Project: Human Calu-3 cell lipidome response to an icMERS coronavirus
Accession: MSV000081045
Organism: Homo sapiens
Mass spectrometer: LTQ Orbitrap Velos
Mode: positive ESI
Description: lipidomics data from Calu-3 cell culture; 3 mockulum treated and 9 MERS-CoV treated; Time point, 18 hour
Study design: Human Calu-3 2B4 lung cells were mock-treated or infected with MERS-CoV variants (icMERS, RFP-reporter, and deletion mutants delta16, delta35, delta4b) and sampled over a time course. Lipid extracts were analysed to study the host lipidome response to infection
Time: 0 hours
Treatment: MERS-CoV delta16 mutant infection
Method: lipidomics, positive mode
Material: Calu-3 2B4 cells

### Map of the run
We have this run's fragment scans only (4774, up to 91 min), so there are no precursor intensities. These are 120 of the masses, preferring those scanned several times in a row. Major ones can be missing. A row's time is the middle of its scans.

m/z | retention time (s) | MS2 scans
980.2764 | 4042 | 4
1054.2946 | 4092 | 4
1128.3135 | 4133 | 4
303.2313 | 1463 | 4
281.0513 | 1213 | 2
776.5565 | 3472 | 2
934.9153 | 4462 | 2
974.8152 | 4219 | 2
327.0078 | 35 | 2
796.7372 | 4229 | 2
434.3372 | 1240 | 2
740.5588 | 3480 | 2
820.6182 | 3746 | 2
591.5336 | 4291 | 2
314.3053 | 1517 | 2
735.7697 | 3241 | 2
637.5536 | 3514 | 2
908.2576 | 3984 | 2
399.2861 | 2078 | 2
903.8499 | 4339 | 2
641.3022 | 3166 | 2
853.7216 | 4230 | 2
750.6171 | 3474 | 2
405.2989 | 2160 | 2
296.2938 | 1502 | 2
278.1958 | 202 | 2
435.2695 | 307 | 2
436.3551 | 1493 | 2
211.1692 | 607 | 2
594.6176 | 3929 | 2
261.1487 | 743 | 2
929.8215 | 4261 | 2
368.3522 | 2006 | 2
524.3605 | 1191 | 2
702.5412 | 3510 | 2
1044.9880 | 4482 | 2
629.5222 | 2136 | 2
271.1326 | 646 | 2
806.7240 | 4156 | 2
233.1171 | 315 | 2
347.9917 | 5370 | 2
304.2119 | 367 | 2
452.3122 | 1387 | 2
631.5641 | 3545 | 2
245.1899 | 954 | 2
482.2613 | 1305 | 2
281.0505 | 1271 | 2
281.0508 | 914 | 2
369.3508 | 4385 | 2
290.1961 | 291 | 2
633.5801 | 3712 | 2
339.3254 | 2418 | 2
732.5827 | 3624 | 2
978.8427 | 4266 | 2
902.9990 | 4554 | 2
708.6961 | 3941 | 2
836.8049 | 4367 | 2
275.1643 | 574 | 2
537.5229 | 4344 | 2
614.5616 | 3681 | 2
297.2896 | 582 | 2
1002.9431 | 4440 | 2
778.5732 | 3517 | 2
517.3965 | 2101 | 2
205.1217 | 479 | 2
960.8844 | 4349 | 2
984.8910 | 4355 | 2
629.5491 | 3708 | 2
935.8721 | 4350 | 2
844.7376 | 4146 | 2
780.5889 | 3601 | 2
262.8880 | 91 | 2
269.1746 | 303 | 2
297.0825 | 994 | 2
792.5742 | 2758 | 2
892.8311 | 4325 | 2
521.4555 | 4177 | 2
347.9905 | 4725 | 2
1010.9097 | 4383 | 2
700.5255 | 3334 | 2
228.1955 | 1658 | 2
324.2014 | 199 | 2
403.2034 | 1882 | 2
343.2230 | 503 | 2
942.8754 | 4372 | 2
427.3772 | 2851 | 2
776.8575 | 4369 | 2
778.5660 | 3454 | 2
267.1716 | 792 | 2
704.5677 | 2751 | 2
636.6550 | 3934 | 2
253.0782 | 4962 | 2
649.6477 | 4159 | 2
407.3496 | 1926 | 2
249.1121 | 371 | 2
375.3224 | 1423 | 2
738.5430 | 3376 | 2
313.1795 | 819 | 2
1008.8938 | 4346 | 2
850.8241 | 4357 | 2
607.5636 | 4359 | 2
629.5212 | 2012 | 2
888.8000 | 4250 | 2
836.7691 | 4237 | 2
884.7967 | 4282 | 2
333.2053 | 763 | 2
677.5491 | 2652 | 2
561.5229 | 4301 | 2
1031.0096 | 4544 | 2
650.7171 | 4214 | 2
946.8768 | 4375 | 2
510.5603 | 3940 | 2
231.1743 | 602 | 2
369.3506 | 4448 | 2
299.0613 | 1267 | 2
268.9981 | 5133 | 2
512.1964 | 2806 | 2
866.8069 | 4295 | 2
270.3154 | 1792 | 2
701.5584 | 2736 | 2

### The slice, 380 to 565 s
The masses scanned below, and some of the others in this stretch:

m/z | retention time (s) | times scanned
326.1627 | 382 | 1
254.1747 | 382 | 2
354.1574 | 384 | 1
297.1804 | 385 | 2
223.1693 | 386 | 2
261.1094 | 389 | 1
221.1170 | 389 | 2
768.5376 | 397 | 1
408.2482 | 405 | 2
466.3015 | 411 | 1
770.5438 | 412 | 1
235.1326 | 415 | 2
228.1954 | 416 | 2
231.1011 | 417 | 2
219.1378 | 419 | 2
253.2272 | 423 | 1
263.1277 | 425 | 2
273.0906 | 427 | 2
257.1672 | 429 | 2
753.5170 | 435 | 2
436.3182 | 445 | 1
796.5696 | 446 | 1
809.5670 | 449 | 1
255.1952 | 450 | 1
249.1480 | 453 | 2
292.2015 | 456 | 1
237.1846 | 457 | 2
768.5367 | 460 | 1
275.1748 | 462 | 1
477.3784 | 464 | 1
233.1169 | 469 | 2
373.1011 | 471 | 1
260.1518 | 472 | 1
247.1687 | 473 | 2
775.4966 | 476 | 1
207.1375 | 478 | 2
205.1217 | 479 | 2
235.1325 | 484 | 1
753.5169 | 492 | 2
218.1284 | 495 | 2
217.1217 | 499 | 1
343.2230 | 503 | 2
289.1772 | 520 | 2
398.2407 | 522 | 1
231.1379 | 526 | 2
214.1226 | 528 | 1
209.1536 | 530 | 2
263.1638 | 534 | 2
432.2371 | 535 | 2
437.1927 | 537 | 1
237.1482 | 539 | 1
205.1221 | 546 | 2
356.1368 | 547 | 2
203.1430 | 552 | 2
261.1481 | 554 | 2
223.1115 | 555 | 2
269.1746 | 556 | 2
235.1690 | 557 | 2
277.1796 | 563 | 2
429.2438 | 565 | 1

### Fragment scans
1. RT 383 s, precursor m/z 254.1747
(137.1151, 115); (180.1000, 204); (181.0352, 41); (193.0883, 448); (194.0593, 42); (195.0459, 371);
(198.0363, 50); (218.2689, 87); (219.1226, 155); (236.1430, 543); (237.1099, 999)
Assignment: Composition C14H24NO3+; not identified further. A better scan would help confirm this. Much of the strong signal is not assigned to this ion.

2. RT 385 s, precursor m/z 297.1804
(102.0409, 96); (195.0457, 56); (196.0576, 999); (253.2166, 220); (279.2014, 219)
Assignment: Composition C15H25N2O4+; not identified further. A better scan would help confirm this. Much of the strong signal is not assigned to this ion.

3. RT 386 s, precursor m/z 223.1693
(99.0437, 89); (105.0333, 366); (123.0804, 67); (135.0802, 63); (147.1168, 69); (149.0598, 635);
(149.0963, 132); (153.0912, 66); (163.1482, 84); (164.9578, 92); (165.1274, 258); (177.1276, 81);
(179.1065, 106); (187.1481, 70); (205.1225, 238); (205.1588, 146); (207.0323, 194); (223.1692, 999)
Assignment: Ion C14H23O2+, likely [M+H]+ of C14H22O2; structure open.
Annotated peaks:
- 223.1692 C14H23O2+ (precursor)
- 205.1588 C14H21O+ (loss of H2O)
- 187.1481 C14H19+ (loss of 2 H2O)
- 179.1065 C11H15O2+ (loss of C3H8)
- 177.1276 C12H17O+ (loss of C2H6O)
- 165.1274 C11H17O+ (loss of C3H6O)
- 163.1482 C12H19+ (loss of C2H4O2)
- 153.0912 C9H13O2+ (loss of C5H10)
- 149.0963 C10H13O+ (loss of C4H10O)
- 147.1168 C11H15+ (loss of C3H8O2)
- 135.0802 C9H11O+ (loss of C5H12O)
- 123.0804 C8H11O+ (loss of C6H12O)
- 105.0333 C7H5O+
- 99.0437 C5H7O2+ (loss of C9H16)

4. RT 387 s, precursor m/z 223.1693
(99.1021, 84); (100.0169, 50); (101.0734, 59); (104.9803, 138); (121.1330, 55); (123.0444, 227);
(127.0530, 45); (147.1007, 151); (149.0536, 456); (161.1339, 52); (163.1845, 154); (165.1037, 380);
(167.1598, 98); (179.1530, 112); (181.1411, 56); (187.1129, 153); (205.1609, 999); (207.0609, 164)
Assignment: Composition C14H23O2+; not identified further. A better scan would help confirm this. Much of the strong signal is not assigned to this ion.

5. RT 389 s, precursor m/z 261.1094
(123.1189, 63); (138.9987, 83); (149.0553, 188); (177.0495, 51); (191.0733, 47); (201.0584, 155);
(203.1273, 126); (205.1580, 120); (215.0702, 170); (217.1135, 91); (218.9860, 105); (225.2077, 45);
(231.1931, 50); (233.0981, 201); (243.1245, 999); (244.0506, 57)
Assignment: Ion formula probably C13H18NaO4+. This ion alone may not settle the call. Much of the strong signal is not assigned to this ion.

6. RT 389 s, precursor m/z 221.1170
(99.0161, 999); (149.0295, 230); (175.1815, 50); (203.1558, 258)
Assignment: Composition C13H17O3+; not identified further. A better scan would help confirm this. Much of the strong signal is not assigned to this ion.

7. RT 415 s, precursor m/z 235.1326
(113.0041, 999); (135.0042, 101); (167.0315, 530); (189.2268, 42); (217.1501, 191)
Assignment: Composition C14H19O3+; not identified further. A better scan would help confirm this. Much of the strong signal is not assigned to this ion.

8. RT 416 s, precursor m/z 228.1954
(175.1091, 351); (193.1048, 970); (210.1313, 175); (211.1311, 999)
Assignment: Ion formula probably C13H26NO2+. A better scan would help confirm this. Much of the strong signal is not assigned to this ion.

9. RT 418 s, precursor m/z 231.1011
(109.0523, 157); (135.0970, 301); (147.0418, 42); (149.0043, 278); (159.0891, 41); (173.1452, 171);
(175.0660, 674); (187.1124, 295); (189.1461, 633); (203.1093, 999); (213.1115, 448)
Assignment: Composition C14H15O3+; not identified further. A better scan would help confirm this. Much of the strong signal is not assigned to this ion.

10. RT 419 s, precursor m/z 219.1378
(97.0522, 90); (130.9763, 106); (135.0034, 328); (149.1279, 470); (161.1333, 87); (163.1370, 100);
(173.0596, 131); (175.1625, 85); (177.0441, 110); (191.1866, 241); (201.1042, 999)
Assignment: Composition C14H19O2+; not identified further. A better scan would help confirm this. Much of the strong signal is not assigned to this ion.

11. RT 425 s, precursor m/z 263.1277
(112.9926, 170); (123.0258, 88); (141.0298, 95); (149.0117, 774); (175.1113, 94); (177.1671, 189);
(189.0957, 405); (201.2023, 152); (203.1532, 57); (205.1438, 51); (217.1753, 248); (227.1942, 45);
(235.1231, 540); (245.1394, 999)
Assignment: Composition C15H19O4+; not identified further. A better scan would help confirm this. Much of the strong signal is not assigned to this ion.

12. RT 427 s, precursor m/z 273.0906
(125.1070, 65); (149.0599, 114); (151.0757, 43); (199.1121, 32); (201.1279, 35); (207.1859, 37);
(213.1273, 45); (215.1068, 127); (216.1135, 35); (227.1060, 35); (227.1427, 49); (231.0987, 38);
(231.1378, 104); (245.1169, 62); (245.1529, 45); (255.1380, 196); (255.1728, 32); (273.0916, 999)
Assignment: Small ions: 151.0757 C9H11O2+, 125.1070 C7H13N2+. Formula: undetermined. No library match.

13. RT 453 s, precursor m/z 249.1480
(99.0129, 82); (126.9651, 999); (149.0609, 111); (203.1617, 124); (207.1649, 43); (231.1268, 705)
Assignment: Composition C15H21O3+; not identified further. A better scan would help confirm this. Much of the strong signal is not assigned to this ion.

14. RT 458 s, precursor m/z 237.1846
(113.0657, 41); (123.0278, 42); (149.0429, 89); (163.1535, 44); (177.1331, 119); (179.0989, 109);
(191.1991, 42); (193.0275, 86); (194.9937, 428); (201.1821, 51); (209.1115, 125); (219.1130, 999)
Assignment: Ion formula probably C15H25O2+. Much of the strong signal is not assigned to this ion.

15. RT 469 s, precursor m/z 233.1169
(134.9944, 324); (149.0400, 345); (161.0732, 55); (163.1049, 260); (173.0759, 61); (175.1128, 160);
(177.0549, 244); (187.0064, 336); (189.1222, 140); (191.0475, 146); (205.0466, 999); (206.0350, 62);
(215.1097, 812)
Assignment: Ion formula probably C14H17O3+. Much of the strong signal is not assigned to this ion.

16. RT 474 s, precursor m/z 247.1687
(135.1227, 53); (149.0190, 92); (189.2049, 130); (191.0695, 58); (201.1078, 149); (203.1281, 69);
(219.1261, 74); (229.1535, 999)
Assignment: Composition C16H23O2+; not identified further. A better scan would help confirm this. Much of the strong signal is not assigned to this ion.

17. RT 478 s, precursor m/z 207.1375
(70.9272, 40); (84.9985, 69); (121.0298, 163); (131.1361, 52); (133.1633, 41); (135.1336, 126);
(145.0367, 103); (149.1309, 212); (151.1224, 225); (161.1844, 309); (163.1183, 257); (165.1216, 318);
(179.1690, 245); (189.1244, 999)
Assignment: Composition C13H19O2+; not identified further. A better scan would help confirm this. Much of the strong signal is not assigned to this ion.

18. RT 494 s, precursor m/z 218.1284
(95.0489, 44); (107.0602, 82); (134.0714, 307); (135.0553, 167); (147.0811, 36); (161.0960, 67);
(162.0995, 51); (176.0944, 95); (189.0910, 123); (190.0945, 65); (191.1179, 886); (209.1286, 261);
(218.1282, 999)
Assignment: Ion formula probably C12H16N3O+.
Annotated peaks:
- 218.1282 C12H16N3O+ (precursor)
- 191.1179 C11H15N2O+ (loss of HCN)
- 176.0944 C10H12N2O+•
- 161.0960 C11H13O+ (loss of CH3N3)
- 147.0811 C10H11O+ (loss of C2H5N3)
- 135.0553 C7H7N2O+ (loss of C5H9N)
- 134.0714 C7H8N3+ (loss of C5H8O)
- 107.0602 C6H7N2+ (loss of C6H9NO)
- 95.0489 C6H7O+ (loss of C6H9N3)

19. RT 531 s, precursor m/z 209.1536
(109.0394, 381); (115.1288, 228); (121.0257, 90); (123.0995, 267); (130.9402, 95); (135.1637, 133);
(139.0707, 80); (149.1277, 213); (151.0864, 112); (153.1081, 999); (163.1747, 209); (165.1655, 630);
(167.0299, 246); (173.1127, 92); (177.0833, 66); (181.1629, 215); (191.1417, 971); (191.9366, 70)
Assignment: Ion formula probably C13H21O2+. Much of the strong signal is not assigned to this ion.

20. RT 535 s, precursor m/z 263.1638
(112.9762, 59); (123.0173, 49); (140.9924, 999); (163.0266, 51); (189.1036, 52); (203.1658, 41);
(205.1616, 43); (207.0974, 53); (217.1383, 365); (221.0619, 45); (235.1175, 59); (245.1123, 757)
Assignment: Composition C16H23O3+; not identified further. A better scan would help confirm this. Much of the strong signal is not assigned to this ion.

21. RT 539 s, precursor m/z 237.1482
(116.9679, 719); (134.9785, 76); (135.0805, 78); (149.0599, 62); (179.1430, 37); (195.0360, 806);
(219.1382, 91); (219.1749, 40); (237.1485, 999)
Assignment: Ion C14H21O3+, likely [M+H]+ of C14H20O3; structure open. Much of the strong signal is not assigned to this ion.

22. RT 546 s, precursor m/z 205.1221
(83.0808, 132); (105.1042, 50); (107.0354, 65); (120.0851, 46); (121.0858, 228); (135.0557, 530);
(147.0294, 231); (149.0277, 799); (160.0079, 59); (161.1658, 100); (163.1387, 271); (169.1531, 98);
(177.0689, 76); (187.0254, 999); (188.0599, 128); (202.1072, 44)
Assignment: Composition C13H17O2+; not identified further. A better scan would help confirm this. Much of the strong signal is not assigned to this ion.

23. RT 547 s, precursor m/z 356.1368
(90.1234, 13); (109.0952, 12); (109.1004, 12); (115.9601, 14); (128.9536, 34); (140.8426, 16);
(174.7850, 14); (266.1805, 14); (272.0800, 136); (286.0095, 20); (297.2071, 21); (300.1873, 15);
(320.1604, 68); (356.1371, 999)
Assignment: Ion formula probably C16H23ClN3O4+.
Annotated peaks:
- 356.1371 C16H23ClN3O4+ (precursor)
- 320.1604 C16H22N3O4+ (loss of HCl)
- 272.0800 C11H15ClN3O3+ (loss of C5H8O)
- 109.1004 C8H13+

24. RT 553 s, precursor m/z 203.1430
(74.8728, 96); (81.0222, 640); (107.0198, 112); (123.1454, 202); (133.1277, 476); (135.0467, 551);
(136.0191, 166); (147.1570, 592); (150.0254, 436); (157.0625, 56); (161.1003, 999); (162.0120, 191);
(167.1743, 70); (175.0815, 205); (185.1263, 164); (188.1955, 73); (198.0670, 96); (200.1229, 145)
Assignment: Composition C14H19O+; not identified further. A better scan would help confirm this. Much of the strong signal is not assigned to this ion.

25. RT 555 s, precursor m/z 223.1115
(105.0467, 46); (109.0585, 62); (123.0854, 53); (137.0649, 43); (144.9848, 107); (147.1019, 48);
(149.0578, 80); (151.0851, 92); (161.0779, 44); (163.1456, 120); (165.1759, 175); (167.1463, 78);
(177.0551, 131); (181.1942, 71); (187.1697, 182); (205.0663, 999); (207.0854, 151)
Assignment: Composition C16H15O+; not identified further. A better scan would help confirm this. Much of the strong signal is not assigned to this ion.

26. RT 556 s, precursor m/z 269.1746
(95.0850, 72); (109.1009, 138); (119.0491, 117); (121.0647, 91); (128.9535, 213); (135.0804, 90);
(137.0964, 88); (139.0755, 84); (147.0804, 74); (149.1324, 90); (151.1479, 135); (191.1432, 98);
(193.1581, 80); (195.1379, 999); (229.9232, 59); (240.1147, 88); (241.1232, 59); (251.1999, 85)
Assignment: Ion C15H25O4+, likely [M+H]+ of C15H24O4; structure open.
Annotated peaks:
- 195.1379 C12H19O2+ (loss of C3H6O2)
- 193.1581 C13H21O+ (loss of C2H4O3)
- 191.1432 C13H19O+ (loss of C2H6O3)
- 151.1479 C11H19+ (loss of C4H6O4)
- 149.1324 C11H17+ (loss of C4H8O4)
- 147.0804 C10H11O+
- 139.0755 C8H11O2+ (loss of C7H14O2)
- 137.0964 C9H13O+ (loss of C6H12O3)
- 135.0804 C9H11O+ (loss of C6H14O3)
- 121.0647 C8H9O+ (loss of C7H16O3)
- 119.0491 C8H7O+
- 109.1009 C8H13+ (loss of C7H12O4)
- 95.0850 C7H11+ (loss of C8H14O4)

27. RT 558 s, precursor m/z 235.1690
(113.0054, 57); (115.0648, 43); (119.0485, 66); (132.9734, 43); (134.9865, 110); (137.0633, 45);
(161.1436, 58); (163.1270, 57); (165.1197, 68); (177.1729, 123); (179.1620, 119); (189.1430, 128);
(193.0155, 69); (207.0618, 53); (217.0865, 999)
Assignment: Ion formula probably C15H23O2+. Much of the strong signal is not assigned to this ion.

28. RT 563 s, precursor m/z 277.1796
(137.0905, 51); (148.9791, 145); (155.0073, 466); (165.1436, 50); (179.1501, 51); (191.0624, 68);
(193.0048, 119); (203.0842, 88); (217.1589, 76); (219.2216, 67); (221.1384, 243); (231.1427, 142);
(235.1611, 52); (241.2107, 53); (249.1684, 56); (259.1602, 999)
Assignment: Composition C17H25O3+; not identified further. A better scan would help confirm this. Much of the strong signal is not assigned to this ion.

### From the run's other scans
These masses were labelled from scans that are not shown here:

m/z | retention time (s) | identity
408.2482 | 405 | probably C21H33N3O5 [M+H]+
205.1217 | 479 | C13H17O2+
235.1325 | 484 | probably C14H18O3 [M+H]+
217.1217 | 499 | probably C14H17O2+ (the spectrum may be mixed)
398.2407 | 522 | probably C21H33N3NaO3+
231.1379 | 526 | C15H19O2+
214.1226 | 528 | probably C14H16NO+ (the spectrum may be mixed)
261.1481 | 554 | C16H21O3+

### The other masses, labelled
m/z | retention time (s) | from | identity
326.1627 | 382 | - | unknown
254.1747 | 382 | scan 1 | probably C14H24NO3+ (the spectrum may be mixed)
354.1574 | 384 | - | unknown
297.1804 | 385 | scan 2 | probably C15H25N2O4+ (the spectrum may be mixed)
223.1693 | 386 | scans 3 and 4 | probably C14H22O2 [M+H]+
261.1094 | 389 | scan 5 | tentatively C13H18NaO4+ (the spectrum may be mixed)
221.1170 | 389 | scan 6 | probably C13H17O3+ (the spectrum may be mixed)
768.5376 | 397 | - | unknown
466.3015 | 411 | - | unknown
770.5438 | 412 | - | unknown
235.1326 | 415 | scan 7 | probably C14H19O3+ (the spectrum may be mixed)
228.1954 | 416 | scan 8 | tentatively C13H26NO2+ (the spectrum may be mixed)
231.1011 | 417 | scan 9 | probably C14H15O3+ (the spectrum may be mixed)
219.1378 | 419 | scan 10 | probably C14H19O2+ (the spectrum may be mixed)
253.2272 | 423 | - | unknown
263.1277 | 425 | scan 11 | probably C15H19O4+ (the spectrum may be mixed)
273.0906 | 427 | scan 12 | unknown
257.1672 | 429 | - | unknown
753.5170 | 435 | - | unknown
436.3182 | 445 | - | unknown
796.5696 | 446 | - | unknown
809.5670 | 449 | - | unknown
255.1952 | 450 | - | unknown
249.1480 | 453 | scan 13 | probably C15H21O3+ (the spectrum may be mixed)
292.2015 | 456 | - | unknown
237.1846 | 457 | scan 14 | tentatively C15H25O2+ (the spectrum may be mixed)
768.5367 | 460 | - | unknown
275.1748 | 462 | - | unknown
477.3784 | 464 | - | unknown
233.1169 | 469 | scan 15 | tentatively C14H17O3+ (the spectrum may be mixed)
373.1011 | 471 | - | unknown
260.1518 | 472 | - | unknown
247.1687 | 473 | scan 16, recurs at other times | probably C16H23O2+ (the spectrum may be mixed) (perhaps background, or a peak's tail)
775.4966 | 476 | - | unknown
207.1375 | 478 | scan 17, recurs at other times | probably C13H19O2+ (the spectrum may be mixed) (perhaps background, or a peak's tail)
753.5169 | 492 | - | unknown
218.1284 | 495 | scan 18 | tentatively C12H16N3O+
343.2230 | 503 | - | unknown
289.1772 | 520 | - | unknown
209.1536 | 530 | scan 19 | tentatively C13H21O2+ (the spectrum may be mixed)
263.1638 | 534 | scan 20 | probably C16H23O3+ (the spectrum may be mixed)
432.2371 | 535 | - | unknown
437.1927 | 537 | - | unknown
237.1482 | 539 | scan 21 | probably C14H20O3 [M+H]+ (the spectrum may be mixed)
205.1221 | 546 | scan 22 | probably C13H17O2+ (the spectrum may be mixed)
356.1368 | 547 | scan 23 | tentatively C16H23ClN3O4+
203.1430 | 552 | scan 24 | probably C14H19O+ (the spectrum may be mixed)
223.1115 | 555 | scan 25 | probably C16H15O+ (the spectrum may be mixed)
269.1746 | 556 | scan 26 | probably C15H24O4 [M+H]+
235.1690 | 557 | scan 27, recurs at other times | tentatively C15H23O2+ (the spectrum may be mixed) (perhaps background, or a peak's tail)
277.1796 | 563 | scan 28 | probably C17H25O3+ (the spectrum may be mixed)
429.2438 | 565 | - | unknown